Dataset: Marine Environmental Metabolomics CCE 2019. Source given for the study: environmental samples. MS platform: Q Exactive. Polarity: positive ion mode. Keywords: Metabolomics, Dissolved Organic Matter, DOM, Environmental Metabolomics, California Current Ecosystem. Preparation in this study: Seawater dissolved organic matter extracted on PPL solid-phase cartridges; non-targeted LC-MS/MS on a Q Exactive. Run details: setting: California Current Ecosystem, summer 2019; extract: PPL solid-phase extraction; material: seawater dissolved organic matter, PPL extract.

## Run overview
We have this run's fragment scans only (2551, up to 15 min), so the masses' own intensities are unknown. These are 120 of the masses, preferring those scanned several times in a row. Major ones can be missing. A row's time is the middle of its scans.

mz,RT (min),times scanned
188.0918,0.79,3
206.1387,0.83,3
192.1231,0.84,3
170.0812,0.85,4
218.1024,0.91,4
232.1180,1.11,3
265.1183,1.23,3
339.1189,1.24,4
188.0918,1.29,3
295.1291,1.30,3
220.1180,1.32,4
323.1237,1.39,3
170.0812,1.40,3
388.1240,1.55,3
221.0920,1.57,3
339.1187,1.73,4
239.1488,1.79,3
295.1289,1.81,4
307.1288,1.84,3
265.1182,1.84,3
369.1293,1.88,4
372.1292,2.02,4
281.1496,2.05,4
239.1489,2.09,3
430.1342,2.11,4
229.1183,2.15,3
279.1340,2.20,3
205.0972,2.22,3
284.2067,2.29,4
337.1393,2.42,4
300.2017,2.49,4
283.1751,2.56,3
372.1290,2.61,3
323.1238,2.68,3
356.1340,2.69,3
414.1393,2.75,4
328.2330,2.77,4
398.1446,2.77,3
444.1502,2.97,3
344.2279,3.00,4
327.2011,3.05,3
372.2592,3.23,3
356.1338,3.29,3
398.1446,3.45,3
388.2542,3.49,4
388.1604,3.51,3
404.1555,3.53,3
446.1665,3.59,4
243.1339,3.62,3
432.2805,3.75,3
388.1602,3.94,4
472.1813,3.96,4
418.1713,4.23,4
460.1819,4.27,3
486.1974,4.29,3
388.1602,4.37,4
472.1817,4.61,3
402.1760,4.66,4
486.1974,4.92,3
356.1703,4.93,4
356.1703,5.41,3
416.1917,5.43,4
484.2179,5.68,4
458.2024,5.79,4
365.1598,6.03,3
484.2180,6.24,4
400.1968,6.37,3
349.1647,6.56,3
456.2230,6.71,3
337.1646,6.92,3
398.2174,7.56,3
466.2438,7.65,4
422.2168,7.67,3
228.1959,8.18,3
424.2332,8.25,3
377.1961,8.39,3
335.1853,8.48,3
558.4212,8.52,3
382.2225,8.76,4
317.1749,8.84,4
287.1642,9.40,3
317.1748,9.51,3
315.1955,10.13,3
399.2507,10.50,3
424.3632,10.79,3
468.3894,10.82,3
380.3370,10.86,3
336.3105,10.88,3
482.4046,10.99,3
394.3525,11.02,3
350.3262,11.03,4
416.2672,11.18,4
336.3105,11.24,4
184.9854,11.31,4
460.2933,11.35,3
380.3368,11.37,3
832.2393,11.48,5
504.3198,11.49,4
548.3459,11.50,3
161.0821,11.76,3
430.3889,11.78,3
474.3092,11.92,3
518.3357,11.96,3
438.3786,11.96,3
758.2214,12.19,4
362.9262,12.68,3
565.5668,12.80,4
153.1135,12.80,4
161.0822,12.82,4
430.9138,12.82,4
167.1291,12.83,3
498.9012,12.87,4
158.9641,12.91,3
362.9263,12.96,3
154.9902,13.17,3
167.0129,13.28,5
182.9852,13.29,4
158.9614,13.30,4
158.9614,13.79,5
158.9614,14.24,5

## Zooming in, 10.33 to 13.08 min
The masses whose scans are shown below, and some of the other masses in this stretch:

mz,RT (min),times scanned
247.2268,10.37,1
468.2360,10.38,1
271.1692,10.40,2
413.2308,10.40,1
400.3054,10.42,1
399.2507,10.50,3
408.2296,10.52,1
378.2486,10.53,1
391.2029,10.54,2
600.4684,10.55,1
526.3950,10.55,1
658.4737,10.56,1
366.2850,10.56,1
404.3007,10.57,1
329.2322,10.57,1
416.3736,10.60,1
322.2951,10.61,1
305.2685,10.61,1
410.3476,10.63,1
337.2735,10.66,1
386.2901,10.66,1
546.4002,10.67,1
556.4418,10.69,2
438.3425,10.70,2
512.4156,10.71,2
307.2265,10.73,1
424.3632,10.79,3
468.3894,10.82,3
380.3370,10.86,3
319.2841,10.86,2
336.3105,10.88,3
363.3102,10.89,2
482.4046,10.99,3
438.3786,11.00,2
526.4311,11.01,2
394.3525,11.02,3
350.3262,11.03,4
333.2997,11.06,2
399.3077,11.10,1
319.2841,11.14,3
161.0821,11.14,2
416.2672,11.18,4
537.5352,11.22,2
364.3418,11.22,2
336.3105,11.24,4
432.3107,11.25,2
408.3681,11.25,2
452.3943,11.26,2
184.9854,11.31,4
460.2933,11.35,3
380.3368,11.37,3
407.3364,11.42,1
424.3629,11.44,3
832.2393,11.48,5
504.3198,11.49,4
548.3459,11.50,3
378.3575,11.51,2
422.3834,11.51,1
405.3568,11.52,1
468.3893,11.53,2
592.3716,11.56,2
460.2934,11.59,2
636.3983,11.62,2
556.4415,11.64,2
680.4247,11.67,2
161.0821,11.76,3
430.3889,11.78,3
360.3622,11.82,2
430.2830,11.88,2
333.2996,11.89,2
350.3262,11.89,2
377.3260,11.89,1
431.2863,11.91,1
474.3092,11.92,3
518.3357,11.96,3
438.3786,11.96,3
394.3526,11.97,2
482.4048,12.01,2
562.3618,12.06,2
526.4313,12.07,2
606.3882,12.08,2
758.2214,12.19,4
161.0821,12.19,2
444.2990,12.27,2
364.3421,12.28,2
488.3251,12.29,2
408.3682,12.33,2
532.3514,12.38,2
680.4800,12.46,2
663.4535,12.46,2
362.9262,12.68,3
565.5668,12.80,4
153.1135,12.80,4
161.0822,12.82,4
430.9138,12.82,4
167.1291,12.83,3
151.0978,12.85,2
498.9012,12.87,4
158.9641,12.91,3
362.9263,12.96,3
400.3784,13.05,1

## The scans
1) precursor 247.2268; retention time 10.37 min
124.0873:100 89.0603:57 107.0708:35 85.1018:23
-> Likely formula C14H30O3 ([M+H]+, ion C14H31O3+). (p = 0.88).
Assigned peaks: m/z 107.0708 C4H11O3+; m/z 85.1018 C6H13+

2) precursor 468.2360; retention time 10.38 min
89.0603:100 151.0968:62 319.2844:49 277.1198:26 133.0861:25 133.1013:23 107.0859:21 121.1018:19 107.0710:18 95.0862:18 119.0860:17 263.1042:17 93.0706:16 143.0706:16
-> Formula candidates: C20H39NO9P+, score 0.64. If right, neutral C20H38NO9P, [M+H]+. If C20H39NO9P+: fragment formulas: 319.2844 C18H39O4+, 263.1042 C11H20O5P+, 151.0968 C6H15O4+, 143.0706 C7H11O3+, 133.1013 C10H13+, 133.0861 C6H13O3+, 121.1018 C9H13+, 119.0860 C9H11+, 107.0859 C8H11+, 107.0710 C4H11O3+, 95.0862 C7H11+, 93.0706 C7H9+, 89.0603 C4H9O2+.

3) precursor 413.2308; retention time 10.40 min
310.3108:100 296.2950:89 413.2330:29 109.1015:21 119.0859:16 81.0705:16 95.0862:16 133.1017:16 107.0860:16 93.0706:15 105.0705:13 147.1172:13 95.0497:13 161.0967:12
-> Likely formula C18H37O8P ([M+H]+, ion C18H38O8P+). A better scan would help confirm this. (p = 0.81).
Assigned peaks: m/z 413.2330 C18H38O8P+ (precursor); m/z 161.0967 C11H13O+; m/z 147.1172 C11H15+; m/z 133.1017 C10H13+; m/z 119.0859 C9H11+; m/z 109.1015 C8H13+; m/z 107.0860 C8H11+; m/z 105.0705 C8H9+; m/z 95.0862 C7H11+; m/z 95.0497 C6H7O+; m/z 93.0706 C7H9+; m/z 81.0705 C6H9+
Chance of each structure for C18H37O8P [M+H]+: 14% CCCCOCCOP(=O)(OCCOCCCC)OCC(=O)OCCCC (in silico); 86% none of these

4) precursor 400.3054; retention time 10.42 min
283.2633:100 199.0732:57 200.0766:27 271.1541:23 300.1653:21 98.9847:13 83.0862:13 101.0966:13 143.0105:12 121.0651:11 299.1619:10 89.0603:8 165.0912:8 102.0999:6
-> [M+NH4]+ of C22H38O5; a weak lead is Triton X-45(n=4), CC(C)(C)CC(C)(C)c1ccc(OCCOCCOCCOCCO)cc1 or something close to it. (p = 0.51).
Assigned peaks: m/z 283.2633 C18H35O2+; m/z 271.1541 C14H23O5+; m/z 165.0912 C10H13O2+; m/z 121.0651 C8H9O+; m/z 101.0966 C6H13O+; m/z 83.0862 C6H11+
Chance of each structure for C22H38O5 [M+NH4]+: 33% Triton X-45(n=4), CC(C)(C)CC(C)(C)c1ccc(OCCOCCOCCOCCO)cc1; 67% none of these

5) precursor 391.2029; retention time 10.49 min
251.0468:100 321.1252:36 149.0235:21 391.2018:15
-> Likely formula C22H31O4P ([M+H]+, ion C22H32O4P+). (p = 0.99).
Assigned peaks: m/z 391.2018 C22H32O4P+ (precursor); m/z 321.1252 C17H22O4P+ (C5H10 lost); m/z 251.0468 C12H12O4P+
Chance of each structure for C22H31O4P [M+H]+: 11% bis[4-(2-methylbutan-2-yl)phenyl] hydrogen phosphate, CCC(C)(C)c1ccc(OP(=O)(O)Oc2ccc(C(C)(C)CC)cc2)cc1; 89% none of these

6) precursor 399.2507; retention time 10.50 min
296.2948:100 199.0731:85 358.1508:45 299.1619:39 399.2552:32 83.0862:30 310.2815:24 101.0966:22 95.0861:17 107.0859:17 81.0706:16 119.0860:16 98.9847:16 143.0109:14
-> [M+H]+ of C18H39O7P, probably Tri(butoxyethyl)phosphate, CCCCOCCOP(=O)(OCCOCCCC)OCCOCCCC. (p = 0.84).
Assigned peaks: m/z 399.2552 C18H40O7P+ (precursor); m/z 299.1619 C12H28O6P+; m/z 199.0731 C6H16O5P+; m/z 143.0109 C2H8O5P+; m/z 119.0860 C9H11+; m/z 107.0859 C8H11+; m/z 101.0966 C6H13O+; m/z 98.9847 H4O4P+; m/z 95.0861 C7H11+; m/z 83.0862 C6H11+; m/z 81.0706 C6H9+
Chance of each structure for C18H39O7P [M+H]+: 84% Tri(butoxyethyl)phosphate, CCCCOCCOP(=O)(OCCOCCCC)OCCOCCCC; 16% none of these

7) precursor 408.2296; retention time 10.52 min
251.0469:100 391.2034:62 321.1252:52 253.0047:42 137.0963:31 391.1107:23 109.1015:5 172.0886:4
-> Elutes with scan 5, and the two masses fit one molecule, C22H31O4P, as [M+H]+ there and [M+NH4]+ here. That would make the ion C22H35NO4P+.
Assigned peaks: m/z 391.2034 C22H32O4P+ (NH3 lost); m/z 321.1252 C17H22O4P+ (C5H13N lost); m/z 251.0469 C12H12O4P+; m/z 137.0963 C9H13O+; m/z 109.1015 C8H13+

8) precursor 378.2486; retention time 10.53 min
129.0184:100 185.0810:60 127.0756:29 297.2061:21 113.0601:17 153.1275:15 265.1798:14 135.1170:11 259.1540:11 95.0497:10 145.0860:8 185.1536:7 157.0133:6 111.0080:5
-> [M+NH4]+ of C18H32O7; a weak lead is Tributyl citrate, CCCCOC(=O)CC(O)(CC(=O)OCCCC)C(=O)OCCCC or something close to it. (p = 0.66).
Assigned peaks: m/z 297.2061 C17H29O4+; m/z 265.1798 C16H25O3+; m/z 259.1540 C13H23O5+; m/z 185.1536 C11H21O2+; m/z 185.0810 C9H13O4+; m/z 157.0133 C6H5O5+; m/z 153.1275 C10H17O+; m/z 145.0860 C7H13O3+; m/z 135.1170 C10H15+; m/z 129.0184 C5H5O4+; m/z 127.0756 C7H11O2+; m/z 113.0601 C6H9O2+; m/z 111.0080 C5H3O3+; m/z 95.0497 C6H7O+

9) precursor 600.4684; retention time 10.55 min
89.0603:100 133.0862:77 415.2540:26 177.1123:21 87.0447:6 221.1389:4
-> [M+NH4]+ of C30H62O10; probably Polidocanol, CCCCCCCCCCCCOCCOCCOCCOCCOCCOCCOCCOCCOCCO or a near isomer. (p = 0.86).
Assigned peaks: m/z 415.2540 C18H39O10+; m/z 221.1389 C10H21O5+; m/z 177.1123 C8H17O4+; m/z 133.0862 C6H13O3+; m/z 89.0603 C4H9O2+; m/z 87.0447 C4H7O2+

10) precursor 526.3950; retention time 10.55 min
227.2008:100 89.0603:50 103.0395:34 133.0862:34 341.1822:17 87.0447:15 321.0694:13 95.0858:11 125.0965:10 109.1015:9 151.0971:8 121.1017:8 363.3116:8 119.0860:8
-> Likely formula C26H52O9 ([M+NH4]+, ion C26H56NO9+). (p = 0.98).
Assigned peaks: m/z 363.3116 C20H43O5+; m/z 341.1822 C14H29O9+; m/z 227.2008 C14H27O2+; m/z 151.0971 C6H15O4+; m/z 133.0862 C6H13O3+; m/z 125.0965 C8H13O+; m/z 121.1017 C9H13+; m/z 119.0860 C9H11+; m/z 109.1015 C8H13+; m/z 103.0395 C4H7O3+; m/z 95.0858 C7H11+; m/z 89.0603 C4H9O2+; m/z 87.0447 C4H7O2+
Chance of each structure for C26H52O9 [M+NH4]+: 7% CCCCCCCCCCCCOC(=O)COCCOCCOCCOCCOCCOCCO (in silico); 7% CCCCCCCCCCCC(=O)OCCOCCOCCOCCOCCOCCOCCO; 86% none of these

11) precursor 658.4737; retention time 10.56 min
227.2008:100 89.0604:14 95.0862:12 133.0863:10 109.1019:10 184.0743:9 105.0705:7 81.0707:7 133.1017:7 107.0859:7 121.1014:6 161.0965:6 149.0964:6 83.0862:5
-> [M+NH4]+ of C32H64O12; a weak lead is CCCCCCCCCCCC(=O)OCCOCCOCCOCCOCCOCCOCCOCCOCCOCCO or something close to it. (p = 0.51).
Assigned peaks: m/z 227.2008 C14H27O2+; m/z 161.0965 C11H13O+; m/z 149.0964 C10H13O+; m/z 133.1017 C10H13+; m/z 133.0863 C6H13O3+; m/z 121.1014 C9H13+; m/z 109.1019 C8H13+; m/z 107.0859 C8H11+; m/z 105.0705 C8H9+; m/z 95.0862 C7H11+; m/z 89.0604 C4H9O2+; m/z 83.0862 C6H11+; m/z 81.0707 C6H9+

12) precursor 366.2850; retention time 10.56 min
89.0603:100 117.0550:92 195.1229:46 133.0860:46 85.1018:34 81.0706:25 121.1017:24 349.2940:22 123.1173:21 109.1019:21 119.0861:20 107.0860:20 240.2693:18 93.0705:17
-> Likely formula C18H36O6 ([M+NH4]+, ion C18H40NO6+). (p = 0.81).
Assigned peaks: m/z 240.2693 C16H34N+; m/z 195.1229 C8H19O5+; m/z 133.0860 C6H13O3+; m/z 123.1173 C9H15+; m/z 121.1017 C9H13+; m/z 119.0861 C9H11+; m/z 117.0550 C5H9O3+; m/z 109.1019 C8H13+; m/z 107.0860 C8H11+; m/z 93.0705 C7H9+; m/z 89.0603 C4H9O2+; m/z 85.1018 C6H13+; m/z 81.0706 C6H9+

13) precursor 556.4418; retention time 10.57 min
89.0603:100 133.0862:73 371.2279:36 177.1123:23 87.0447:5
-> [M+NH4]+ of C28H58O9; probably Octaethylene glycol monododecyl ether, CCCCCCCCCCCCOCCOCCOCCOCCOCCOCCOCCOCCO or a near isomer. (p = 0.74).
Assigned peaks: m/z 371.2279 C16H35O9+; m/z 177.1123 C8H17O4+; m/z 133.0862 C6H13O3+; m/z 89.0603 C4H9O2+; m/z 87.0447 C4H7O2+

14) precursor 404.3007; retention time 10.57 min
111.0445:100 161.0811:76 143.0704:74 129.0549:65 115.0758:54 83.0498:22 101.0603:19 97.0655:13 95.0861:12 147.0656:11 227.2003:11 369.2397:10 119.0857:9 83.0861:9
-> Likely formula C21H38O6 ([M+NH4]+, ion C21H42NO6+). (p = 0.98).
Assigned peaks: m/z 227.2003 C14H27O2+; m/z 161.0811 C7H13O4+; m/z 147.0656 C6H11O4+; m/z 143.0704 C7H11O3+; m/z 129.0549 C6H9O3+; m/z 119.0857 C9H11+; m/z 115.0758 C6H11O2+; m/z 111.0445 C6H7O2+; m/z 101.0603 C5H9O2+; m/z 97.0655 C6H9O+; m/z 95.0861 C7H11+; m/z 83.0861 C6H11+; m/z 83.0498 C5H7O+

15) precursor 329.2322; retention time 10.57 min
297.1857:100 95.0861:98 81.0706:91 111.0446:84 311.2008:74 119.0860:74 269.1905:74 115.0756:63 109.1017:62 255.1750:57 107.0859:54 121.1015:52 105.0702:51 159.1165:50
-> Tentative composition C18H33O5+. (p = 0.60).
Assigned peaks: m/z 159.1165 C12H15+; m/z 121.1015 C9H13+; m/z 119.0860 C9H11+; m/z 115.0756 C6H11O2+; m/z 111.0446 C6H7O2+; m/z 109.1017 C8H13+; m/z 107.0859 C8H11+; m/z 105.0702 C8H9+; m/z 95.0861 C7H11+; m/z 81.0706 C6H9+

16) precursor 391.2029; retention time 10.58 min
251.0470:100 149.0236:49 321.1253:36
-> Likely formula C22H31O4P ([M+H]+, ion C22H32O4P+). (p = 0.96).
Assigned peaks: m/z 321.1253 C17H22O4P+ (C5H10 lost); m/z 251.0470 C12H12O4P+
Chance of each structure for C22H31O4P [M+H]+: 11% bis[4-(2-methylbutan-2-yl)phenyl] hydrogen phosphate, CCC(C)(C)c1ccc(OP(=O)(O)Oc2ccc(C(C)(C)CC)cc2)cc1; 89% none of these

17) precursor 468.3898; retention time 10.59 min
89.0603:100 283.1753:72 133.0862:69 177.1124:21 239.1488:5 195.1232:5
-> Likely formula C24H50O7 ([M+NH4]+, ion C24H54NO7+). (p = 0.84).
Assigned peaks: m/z 283.1753 C12H27O7+; m/z 239.1488 C10H23O6+; m/z 195.1232 C8H19O5+
Chance of each structure for C24H50O7 [M+NH4]+: 38% Hexaethylene glycol monododecyl ether, CCCCCCCCCCCCOCCOCCOCCOCCOCCOCCO; 5% CCCCCCCCCCC(C)OCCOCCOCCOCCOCCOCCO (in silico); 57% none of these

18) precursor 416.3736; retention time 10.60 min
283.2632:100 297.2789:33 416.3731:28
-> Ion formula C24H50NO4+; adduct and structure open. (p = 0.98).
Assigned peaks: m/z 416.3731 C24H50NO4+ (precursor); m/z 297.2789 C19H37O2+; m/z 283.2632 C18H35O2+

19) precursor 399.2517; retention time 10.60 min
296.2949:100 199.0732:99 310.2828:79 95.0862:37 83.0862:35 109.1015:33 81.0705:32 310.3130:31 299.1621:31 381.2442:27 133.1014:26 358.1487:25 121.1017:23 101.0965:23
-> Ion formula C18H40O7P+; adduct and structure open. A better scan would help confirm this. (p = 0.90).
Assigned peaks: m/z 299.1621 C12H28O6P+; m/z 199.0732 C6H16O5P+; m/z 133.1014 C10H13+; m/z 121.1017 C9H13+; m/z 109.1015 C8H13+; m/z 101.0965 C6H13O+; m/z 95.0862 C7H11+; m/z 83.0862 C6H11+; m/z 81.0705 C6H9+

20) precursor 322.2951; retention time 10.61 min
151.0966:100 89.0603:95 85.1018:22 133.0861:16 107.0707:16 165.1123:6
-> [M+NH4]+ of C17H36O4; a weak lead is 2-[2-(2-undecoxyethoxy)ethoxy]ethanol, CCCCCCCCCCCOCCOCCOCCO or something close to it. (p = 0.69).
Assigned peaks: m/z 165.1123 C7H17O4+; m/z 151.0966 C6H15O4+; m/z 107.0707 C4H11O3+; m/z 85.1018 C6H13+

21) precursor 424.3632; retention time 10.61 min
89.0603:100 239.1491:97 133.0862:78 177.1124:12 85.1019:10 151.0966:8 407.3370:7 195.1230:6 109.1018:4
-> [M+NH4]+ of C22H46O6; probably Laureth-5, CCCCCCCCCCCCOCCOCCOCCOCCOCCO or a near isomer. (p = 0.79).
Assigned peaks: m/z 407.3370 C22H47O6+ (NH3 lost); m/z 239.1491 C10H23O6+; m/z 195.1230 C8H19O5+; m/z 151.0966 C6H15O4+; m/z 109.1018 C8H13+; m/z 85.1019 C6H13+

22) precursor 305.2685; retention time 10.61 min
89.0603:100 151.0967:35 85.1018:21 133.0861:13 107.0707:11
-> Comes out with scan 20, and the two masses fit one molecule, C17H36O4, as [M+NH4]+ there and [M+H]+ here. [M+H]+ of C17H36O4; a weak lead is 2-[2-(2-undecoxyethoxy)ethoxy]ethanol, CCCCCCCCCCCOCCOCCOCCO or something close to it. (p = 0.70). Likely class: Organooxygen compounds.
Assigned peaks: m/z 151.0967 C6H15O4+; m/z 107.0707 C4H11O3+; m/z 85.1018 C6H13+

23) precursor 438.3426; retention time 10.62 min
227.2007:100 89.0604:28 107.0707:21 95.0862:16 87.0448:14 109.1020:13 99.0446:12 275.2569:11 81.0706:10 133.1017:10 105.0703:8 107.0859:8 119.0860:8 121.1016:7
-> [M+NH4]+ of C22H44O7; a weak lead is CCCCCCCCCCCC(=O)OCCOCCOCCOCCOCCO or something close to it. (p = 0.50).
Assigned peaks: m/z 227.2007 C14H27O2+; m/z 133.1017 C10H13+; m/z 121.1016 C9H13+; m/z 119.0860 C9H11+; m/z 109.1020 C8H13+; m/z 107.0859 C8H11+; m/z 107.0707 C4H11O3+; m/z 105.0703 C8H9+; m/z 99.0446 C5H7O2+; m/z 95.0862 C7H11+; m/z 89.0604 C4H9O2+; m/z 87.0448 C4H7O2+; m/z 81.0706 C6H9+
Chance of each structure for C22H44O7 [M+NH4]+: 44% CCCCCCCCCCCC(=O)OCCOCCOCCOCCOCCO; 56% none of these

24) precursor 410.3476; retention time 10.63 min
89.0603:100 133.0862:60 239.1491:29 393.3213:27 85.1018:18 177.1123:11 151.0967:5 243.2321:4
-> [M+NH4]+ of C21H44O6; a weak lead is 2-[2-[2-[2-(2-undecoxyethoxy)ethoxy]ethoxy]ethoxy]ethanol, CCCCCCCCCCCOCCOCCOCCOCCOCCO or something close to it. (p = 0.66).
Assigned peaks: m/z 393.3213 C21H45O6+ (NH3 lost); m/z 239.1491 C10H23O6+; m/z 151.0967 C6H15O4+; m/z 85.1018 C6H13+

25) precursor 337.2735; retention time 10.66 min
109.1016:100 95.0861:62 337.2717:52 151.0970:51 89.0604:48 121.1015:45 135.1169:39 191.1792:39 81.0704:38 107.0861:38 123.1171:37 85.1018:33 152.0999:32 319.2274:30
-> Small ions: 135.1169 C10H15+, 123.1171 C9H15+, 121.1015 C9H13+, 109.1016 C8H13+, 107.0861 C8H11+, 95.0861 C7H11+, 89.0604 C4H9O2+, 85.1018 C6H13+, 81.0704 C6H9+.

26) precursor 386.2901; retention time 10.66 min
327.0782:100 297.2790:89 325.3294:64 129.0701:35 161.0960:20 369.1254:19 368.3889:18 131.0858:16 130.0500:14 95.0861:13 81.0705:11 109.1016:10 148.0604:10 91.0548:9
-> Tentative composition C21H40NO5+.

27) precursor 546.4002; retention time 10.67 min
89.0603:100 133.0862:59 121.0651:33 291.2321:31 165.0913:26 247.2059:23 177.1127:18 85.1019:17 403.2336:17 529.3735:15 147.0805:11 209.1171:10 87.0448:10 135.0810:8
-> [M+NH4]+ of C29H52O8; a weak lead is CCCCCCCCCc1ccc(OCCOCCOCCOCCOCCOCCOCCO)cc1 or something close to it. (p = 0.52). Likely class: Benzene and substituted derivatives.
Assigned peaks: m/z 403.2336 C20H35O8+; m/z 291.2321 C19H31O2+; m/z 247.2059 C17H27O+; m/z 209.1171 C12H17O3+; m/z 165.0913 C10H13O2+; m/z 147.0805 C10H11O+; m/z 135.0810 C9H11O+; m/z 121.0651 C8H9O+; m/z 87.0448 C4H7O2+; m/z 85.1019 C6H13+
Chance of each structure for C29H52O8 [M+NH4]+: 22% CCCCCCCCCc1ccc(OCCOCCOCCOCCOCCOCCOCCO)cc1; 18% CCCCCCC(C)(C)c1ccc(OCCOCCOCCOCCOCCOCCOCCO)cc1; 60% none of these

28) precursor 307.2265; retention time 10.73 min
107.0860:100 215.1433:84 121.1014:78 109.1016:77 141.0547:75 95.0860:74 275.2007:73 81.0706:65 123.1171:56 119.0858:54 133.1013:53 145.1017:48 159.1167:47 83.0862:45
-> Level 3: related to the [M+H-H2O]+ ion of 5-hydroxyculmorin, CC1(C)C(O)CCC2(C)C3C(O)CC2(C)C(O)C31, with +C4H6O (+70.0419 Da). 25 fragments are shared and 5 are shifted. Ion formula C19H31O3+. The scaffold is a hypothesis.
Assigned peaks: m/z 159.1167 C12H15+; m/z 145.1017 C11H13+; m/z 133.1013 C10H13+; m/z 123.1171 C9H15+; m/z 121.1014 C9H13+; m/z 119.0858 C9H11+; m/z 109.1016 C8H13+; m/z 107.0860 C8H11+; m/z 95.0860 C7H11+; m/z 83.0862 C6H11+; m/z 81.0706 C6H9+

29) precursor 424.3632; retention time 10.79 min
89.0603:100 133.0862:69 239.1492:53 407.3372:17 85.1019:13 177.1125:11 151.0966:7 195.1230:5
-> [M+NH4]+ of C22H46O6; probably Laureth-5, CCCCCCCCCCCCOCCOCCOCCOCCOCCO or a near isomer. (p = 0.81).
Assigned peaks: m/z 407.3372 C22H47O6+ (NH3 lost); m/z 239.1492 C10H23O6+; m/z 195.1230 C8H19O5+; m/z 151.0966 C6H15O4+; m/z 85.1019 C6H13+

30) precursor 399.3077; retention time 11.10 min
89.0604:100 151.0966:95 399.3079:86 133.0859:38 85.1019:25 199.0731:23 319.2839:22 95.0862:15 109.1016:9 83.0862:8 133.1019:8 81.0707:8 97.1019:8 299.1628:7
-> Likely formula C21H44O5 ([M+Na]+, ion C21H44NaO5+). This ion alone may not settle the call. (p = 0.91).
Assigned peaks: m/z 399.3079 C21H44NaO5+ (precursor); m/z 151.0966 C6H15O4+; m/z 133.1019 C10H13+; m/z 109.1016 C8H13+; m/z 97.1019 C7H13+; m/z 95.0862 C7H11+; m/z 85.1019 C6H13+; m/z 83.0862 C6H11+; m/z 81.0707 C6H9+

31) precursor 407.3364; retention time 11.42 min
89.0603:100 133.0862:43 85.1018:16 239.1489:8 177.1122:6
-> Formula C22H46O6, ion [M+H]+. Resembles Laureth-5 (CCCCCCCCCCCCOCCOCCOCCOCCOCCO) but not peak for peak; possibly an isomer. The spectrum does not place double bonds or branches.
Assigned peaks: m/z 239.1489 C10H23O6+; m/z 85.1018 C6H13+

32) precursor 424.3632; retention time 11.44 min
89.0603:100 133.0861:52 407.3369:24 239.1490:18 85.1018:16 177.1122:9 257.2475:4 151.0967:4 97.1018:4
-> Appears at about the same time as scan 31, and the two masses fit one molecule, C22H46O6, as [M+H]+ there and [M+NH4]+ here. [M+NH4]+ of C22H46O6; probably Laureth-5, CCCCCCCCCCCCOCCOCCOCCOCCOCCO or a near isomer. (p = 0.82).
Assigned peaks: m/z 407.3369 C22H47O6+ (NH3 lost); m/z 239.1490 C10H23O6+; m/z 151.0967 C6H15O4+; m/z 97.1018 C7H13+; m/z 85.1018 C6H13+

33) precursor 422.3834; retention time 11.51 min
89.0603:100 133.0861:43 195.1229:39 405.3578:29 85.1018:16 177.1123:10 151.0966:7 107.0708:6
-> [M+NH4]+ of C23H48O5; a weak lead is 2-[2-[2-(2-pentadecoxyethoxy)ethoxy]ethoxy]ethanol, CCCCCCCCCCCCCCCOCCOCCOCCOCCO or something close to it. (p = 0.52). Likely class: Organooxygen compounds.
Assigned peaks: m/z 405.3578 C23H49O5+ (NH3 lost); m/z 195.1229 C8H19O5+; m/z 151.0966 C6H15O4+; m/z 107.0708 C4H11O3+; m/z 85.1018 C6H13+

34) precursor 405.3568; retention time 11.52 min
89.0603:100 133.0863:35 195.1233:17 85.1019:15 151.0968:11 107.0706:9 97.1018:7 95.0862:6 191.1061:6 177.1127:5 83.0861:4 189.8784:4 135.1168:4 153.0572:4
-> Appears at about the same time as scan 33, and the two masses fit one molecule, C23H48O5, as [M+NH4]+ there and [M+H]+ here. That would make the ion C23H49O5+.
Assigned peaks: m/z 195.1233 C8H19O5+; m/z 151.0968 C6H15O4+; m/z 135.1168 C10H15+; m/z 107.0706 C4H11O3+; m/z 97.1018 C7H13+; m/z 95.0862 C7H11+; m/z 85.1019 C6H13+; m/z 83.0861 C6H11+

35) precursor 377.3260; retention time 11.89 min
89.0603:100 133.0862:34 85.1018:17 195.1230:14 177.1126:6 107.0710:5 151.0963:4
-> Ion formula C21H45O5+; adduct and structure open. (p = 1.00).
Assigned peaks: m/z 195.1230 C8H19O5+; m/z 151.0963 C6H15O4+; m/z 107.0710 C4H11O3+; m/z 85.1018 C6H13+

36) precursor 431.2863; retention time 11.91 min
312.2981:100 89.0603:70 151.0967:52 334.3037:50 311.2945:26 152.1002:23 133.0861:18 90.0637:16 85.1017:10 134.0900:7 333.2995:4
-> Ion formula C19H44NO7S+; adduct and structure open. What was isolated is the M+1 isotope of that ion.

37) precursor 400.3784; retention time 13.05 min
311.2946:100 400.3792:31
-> Likely formula C24H50NO3 ([M]+, ion C24H50NO3+). (p = 0.82).
Assigned peaks: m/z 400.3792 C24H50NO3+ (precursor); m/z 311.2946 C20H39O2+ (C4H11NO lost)
Chance of each structure for C24H50NO3 [M]+: 49% 2-hydroxyethyl-dimethyl-(2-octadecanoyloxyethyl)azanium, CCCCCCCCCCCCCCCCCC(=O)OCC[N+](C)(C)CCO; 51% none of these

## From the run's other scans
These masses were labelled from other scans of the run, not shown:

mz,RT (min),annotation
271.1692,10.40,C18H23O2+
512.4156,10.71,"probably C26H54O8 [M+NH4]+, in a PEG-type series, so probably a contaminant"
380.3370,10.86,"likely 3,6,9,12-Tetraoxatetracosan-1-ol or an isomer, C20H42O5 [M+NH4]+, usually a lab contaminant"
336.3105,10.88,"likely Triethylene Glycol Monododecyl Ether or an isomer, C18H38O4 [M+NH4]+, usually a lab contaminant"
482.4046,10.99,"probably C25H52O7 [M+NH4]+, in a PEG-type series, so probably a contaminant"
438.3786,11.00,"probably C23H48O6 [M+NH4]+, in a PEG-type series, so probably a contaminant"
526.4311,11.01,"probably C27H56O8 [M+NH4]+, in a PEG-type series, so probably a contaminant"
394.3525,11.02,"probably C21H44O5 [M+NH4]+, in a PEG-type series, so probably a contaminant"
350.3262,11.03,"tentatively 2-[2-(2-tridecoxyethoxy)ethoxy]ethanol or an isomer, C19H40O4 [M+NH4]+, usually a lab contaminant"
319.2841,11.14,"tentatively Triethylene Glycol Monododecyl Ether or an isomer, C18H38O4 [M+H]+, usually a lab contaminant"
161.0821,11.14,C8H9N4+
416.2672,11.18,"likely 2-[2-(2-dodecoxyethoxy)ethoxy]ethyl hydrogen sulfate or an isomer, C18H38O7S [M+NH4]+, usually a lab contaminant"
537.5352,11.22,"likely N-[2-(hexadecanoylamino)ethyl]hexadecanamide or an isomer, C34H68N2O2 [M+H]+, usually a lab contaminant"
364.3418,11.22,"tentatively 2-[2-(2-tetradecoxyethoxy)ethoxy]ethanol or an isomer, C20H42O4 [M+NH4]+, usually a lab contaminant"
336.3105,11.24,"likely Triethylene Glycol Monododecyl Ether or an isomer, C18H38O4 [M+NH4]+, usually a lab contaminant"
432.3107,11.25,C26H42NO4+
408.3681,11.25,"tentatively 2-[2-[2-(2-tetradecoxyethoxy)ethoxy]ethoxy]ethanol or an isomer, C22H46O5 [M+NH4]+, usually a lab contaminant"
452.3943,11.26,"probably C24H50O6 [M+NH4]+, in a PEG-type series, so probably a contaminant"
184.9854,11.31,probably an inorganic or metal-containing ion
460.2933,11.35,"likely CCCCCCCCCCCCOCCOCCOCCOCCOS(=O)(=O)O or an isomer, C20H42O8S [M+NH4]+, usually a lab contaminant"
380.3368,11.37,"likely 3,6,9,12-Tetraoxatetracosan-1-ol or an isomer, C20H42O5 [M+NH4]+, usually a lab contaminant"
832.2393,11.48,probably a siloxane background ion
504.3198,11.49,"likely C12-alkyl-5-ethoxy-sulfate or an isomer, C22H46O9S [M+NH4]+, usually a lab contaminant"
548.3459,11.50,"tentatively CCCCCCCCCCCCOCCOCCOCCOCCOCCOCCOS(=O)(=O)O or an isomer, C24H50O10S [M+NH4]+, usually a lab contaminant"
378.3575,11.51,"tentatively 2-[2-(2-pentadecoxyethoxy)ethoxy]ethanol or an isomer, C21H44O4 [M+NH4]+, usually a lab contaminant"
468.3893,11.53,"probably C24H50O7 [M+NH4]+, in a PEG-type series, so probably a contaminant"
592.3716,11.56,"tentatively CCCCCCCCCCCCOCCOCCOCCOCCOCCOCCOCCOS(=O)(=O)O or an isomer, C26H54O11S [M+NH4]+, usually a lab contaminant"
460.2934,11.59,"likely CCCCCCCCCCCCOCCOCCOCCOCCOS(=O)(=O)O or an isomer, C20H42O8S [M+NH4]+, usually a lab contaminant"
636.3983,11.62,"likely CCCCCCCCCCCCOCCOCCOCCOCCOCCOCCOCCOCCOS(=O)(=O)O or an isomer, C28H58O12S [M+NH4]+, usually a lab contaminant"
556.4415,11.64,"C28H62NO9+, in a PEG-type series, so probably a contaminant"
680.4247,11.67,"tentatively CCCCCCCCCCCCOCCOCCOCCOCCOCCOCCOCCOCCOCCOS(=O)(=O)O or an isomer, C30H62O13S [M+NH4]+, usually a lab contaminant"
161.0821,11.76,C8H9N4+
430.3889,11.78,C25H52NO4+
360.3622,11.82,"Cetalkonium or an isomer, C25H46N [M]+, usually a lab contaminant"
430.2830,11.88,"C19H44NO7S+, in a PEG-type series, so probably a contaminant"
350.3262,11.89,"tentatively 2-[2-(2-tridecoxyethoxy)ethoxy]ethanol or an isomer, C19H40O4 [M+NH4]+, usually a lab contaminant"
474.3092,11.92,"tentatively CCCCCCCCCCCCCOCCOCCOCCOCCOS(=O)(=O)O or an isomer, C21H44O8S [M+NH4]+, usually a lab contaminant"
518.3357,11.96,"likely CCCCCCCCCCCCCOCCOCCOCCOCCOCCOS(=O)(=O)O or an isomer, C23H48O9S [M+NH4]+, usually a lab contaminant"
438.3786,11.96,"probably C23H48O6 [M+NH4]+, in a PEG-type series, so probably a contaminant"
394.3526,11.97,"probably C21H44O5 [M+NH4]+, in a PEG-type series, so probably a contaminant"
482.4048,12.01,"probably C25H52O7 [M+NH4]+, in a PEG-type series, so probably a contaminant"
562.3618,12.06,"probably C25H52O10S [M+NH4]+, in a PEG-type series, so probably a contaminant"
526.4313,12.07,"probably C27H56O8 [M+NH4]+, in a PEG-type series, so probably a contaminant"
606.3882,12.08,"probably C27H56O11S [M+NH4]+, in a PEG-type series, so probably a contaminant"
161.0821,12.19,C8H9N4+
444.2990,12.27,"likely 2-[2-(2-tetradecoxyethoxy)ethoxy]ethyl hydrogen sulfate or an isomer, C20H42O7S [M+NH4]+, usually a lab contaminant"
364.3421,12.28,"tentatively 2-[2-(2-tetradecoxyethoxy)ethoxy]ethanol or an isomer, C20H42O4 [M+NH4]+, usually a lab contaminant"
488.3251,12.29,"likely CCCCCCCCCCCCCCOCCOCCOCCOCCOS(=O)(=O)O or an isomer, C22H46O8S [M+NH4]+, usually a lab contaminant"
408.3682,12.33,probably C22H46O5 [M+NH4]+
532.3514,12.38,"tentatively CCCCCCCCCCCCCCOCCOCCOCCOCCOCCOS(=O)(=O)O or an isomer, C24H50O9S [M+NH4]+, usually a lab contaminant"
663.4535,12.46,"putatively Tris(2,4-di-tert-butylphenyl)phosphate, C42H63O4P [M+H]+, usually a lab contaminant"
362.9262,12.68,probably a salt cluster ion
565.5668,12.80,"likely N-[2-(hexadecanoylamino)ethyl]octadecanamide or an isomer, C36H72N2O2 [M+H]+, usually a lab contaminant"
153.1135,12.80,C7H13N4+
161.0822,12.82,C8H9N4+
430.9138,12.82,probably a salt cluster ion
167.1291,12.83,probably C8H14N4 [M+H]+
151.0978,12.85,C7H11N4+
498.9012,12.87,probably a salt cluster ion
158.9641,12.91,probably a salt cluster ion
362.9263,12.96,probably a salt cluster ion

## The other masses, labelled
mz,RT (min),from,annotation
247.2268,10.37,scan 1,probably C14H30O3 [M+H]+
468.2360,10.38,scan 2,unassigned
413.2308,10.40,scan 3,probably C18H37O8P [M+H]+
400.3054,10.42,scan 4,"tentatively Triton X-45(n=4) or an isomer, C22H38O5 [M+NH4]+, usually a lab contaminant"
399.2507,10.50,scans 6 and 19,"likely Tri(butoxyethyl)phosphate, C18H39O7P [M+H]+, usually a lab contaminant"
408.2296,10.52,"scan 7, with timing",probably [M+NH4]+ of the molecule that gives 391.2029 (C22H31O4P)
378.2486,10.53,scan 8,"tentatively Tributyl citrate or an isomer, C18H32O7 [M+NH4]+, usually a lab contaminant"
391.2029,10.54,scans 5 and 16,probably C22H31O4P [M+H]+
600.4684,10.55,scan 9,"likely Polidocanol or an isomer, C30H62O10 [M+NH4]+, usually a lab contaminant"
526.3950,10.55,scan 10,probably C26H52O9 [M+NH4]+
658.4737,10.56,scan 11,"tentatively CCCCCCCCCCCC(=O)OCCOCCOCCOCCOCCOCCOCCOCCOCCOCCO or an isomer, C32H64O12 [M+NH4]+, usually a lab contaminant"
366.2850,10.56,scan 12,probably C18H36O6 [M+NH4]+
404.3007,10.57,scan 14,probably C21H38O6 [M+NH4]+
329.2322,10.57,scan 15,tentatively C18H33O5+
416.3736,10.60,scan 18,C24H50NO4+
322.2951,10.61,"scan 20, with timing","probably [M+NH4]+ of the molecule that gives 305.2685 (tentatively 2-[2-(2-undecoxyethoxy)ethoxy]ethanol or an isomer), usually a lab contaminant"
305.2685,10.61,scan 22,"tentatively 2-[2-(2-undecoxyethoxy)ethoxy]ethanol or an isomer, C17H36O4 [M+H]+, usually a lab contaminant"
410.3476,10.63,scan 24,"tentatively 2-[2-[2-[2-(2-undecoxyethoxy)ethoxy]ethoxy]ethoxy]ethanol or an isomer, C21H44O6 [M+NH4]+, usually a lab contaminant"
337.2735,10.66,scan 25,unassigned
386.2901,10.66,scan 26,tentatively C21H40NO5+
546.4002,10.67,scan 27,"tentatively CCCCCCCCCc1ccc(OCCOCCOCCOCCOCCOCCOCCO)cc1 or an isomer, C29H52O8 [M+NH4]+, usually a lab contaminant"
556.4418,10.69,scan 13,"likely Octaethylene glycol monododecyl ether or an isomer, C28H58O9 [M+NH4]+, usually a lab contaminant"
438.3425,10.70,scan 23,"tentatively CCCCCCCCCCCC(=O)OCCOCCOCCOCCOCCO or an isomer, C22H44O7 [M+NH4]+, usually a lab contaminant"
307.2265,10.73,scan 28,C19H31O3+
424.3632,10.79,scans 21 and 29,"likely Laureth-5 or an isomer, C22H46O6 [M+NH4]+, usually a lab contaminant"
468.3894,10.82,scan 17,"probably C24H50O7 [M+NH4]+, in a PEG-type series, so probably a contaminant"
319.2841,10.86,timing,"probably [M+H]+ of the molecule that gives 336.3105 (likely Triethylene Glycol Monododecyl Ether or an isomer), usually a lab contaminant"
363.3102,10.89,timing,"probably [M+H]+ of the molecule that gives 380.3370 (likely 3,6,9,12-Tetraoxatetracosan-1-ol or an isomer), usually a lab contaminant"
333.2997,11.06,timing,"probably [M+H]+ of the molecule that gives 350.3262 (tentatively 2-[2-(2-tridecoxyethoxy)ethoxy]ethanol or an isomer), usually a lab contaminant"
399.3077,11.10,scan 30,probably C21H44O5 [M+Na]+
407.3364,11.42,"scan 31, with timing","probably [M+H]+ of the molecule that gives 424.3629 (likely Laureth-5 or an isomer), usually a lab contaminant"
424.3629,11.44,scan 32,"likely Laureth-5 or an isomer, C22H46O6 [M+NH4]+, usually a lab contaminant"
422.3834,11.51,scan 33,"tentatively 2-[2-[2-(2-pentadecoxyethoxy)ethoxy]ethoxy]ethanol or an isomer, C23H48O5 [M+NH4]+, usually a lab contaminant"
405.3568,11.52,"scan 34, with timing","probably [M+H]+ of the molecule that gives 422.3834 (C23H48O5), usually a lab contaminant"
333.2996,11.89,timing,"probably [M+H]+ of the molecule that gives 350.3262 (tentatively 2-[2-(2-tridecoxyethoxy)ethoxy]ethanol or an isomer), usually a lab contaminant"
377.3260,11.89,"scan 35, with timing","probably [M+H]+ of the molecule that gives 394.3526 (C21H44O5), in a PEG-type series, so probably a contaminant"
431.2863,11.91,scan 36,perhaps an isotope peak of C19H44NO7S+
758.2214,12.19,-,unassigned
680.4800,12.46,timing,"probably [M+NH4]+ of the molecule that gives 663.4535 (putatively Tris(2,4-di-tert-butylphenyl)phosphate), usually a lab contaminant"
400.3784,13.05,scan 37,probably C24H50NO3 [M]+

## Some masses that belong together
- At 10.54 min, 2 masses probably come from one molecule, C22H31O4P: 391.2029 [M+H]+ and 408.2296 [M+NH4]+.
- At 10.61 min, 2 masses probably come from one molecule, tentatively 2-[2-(2-undecoxyethoxy)ethoxy]ethanol or an isomer (C17H36O4), usually a lab contaminant: 305.2685 [M+H]+ and 322.2951 [M+NH4]+.
- At 10.86 min, 2 masses probably come from one molecule, likely 3,6,9,12-Tetraoxatetracosan-1-ol or an isomer (C20H42O5), usually a lab contaminant: 380.3370 [M+NH4]+ and 363.3102 [M+H]+.
- At 10.88 min, 2 masses probably come from one molecule, likely Triethylene Glycol Monododecyl Ether or an isomer (C18H38O4), usually a lab contaminant: 336.3105 [M+NH4]+ and 319.2841 [M+H]+.
- At 11.03 min, 2 masses probably come from one molecule, tentatively 2-[2-(2-tridecoxyethoxy)ethoxy]ethanol or an isomer (C19H40O4), usually a lab contaminant: 350.3262 [M+NH4]+ and 333.2997 [M+H]+.
- At 11.44 min, 2 masses probably come from one molecule, likely Laureth-5 or an isomer (C22H46O6), usually a lab contaminant: 424.3629 [M+NH4]+ and 407.3364 [M+H]+.
- At 11.51 min, 2 masses probably come from one molecule, tentatively 2-[2-[2-(2-pentadecoxyethoxy)ethoxy]ethoxy]ethanol or an isomer (C23H48O5), usually a lab contaminant: 422.3834 [M+NH4]+ and 405.3568 [M+H]+.
- At 11.89 min, 2 masses probably come from one molecule, tentatively 2-[2-(2-tridecoxyethoxy)ethoxy]ethanol or an isomer (C19H40O4), usually a lab contaminant: 350.3262 [M+NH4]+ and 333.2996 [M+H]+.
- At 11.97 min, 2 masses probably come from one molecule, C21H44O5, in a PEG-type series, so probably a contaminant: 394.3526 [M+NH4]+ and 377.3260 [M+H]+.
- At 12.46 min, 2 masses probably come from one molecule, putatively Tris(2,4-di-tert-butylphenyl)phosphate (C42H63O4P), usually a lab contaminant: 663.4535 [M+H]+ and 680.4800 [M+NH4]+.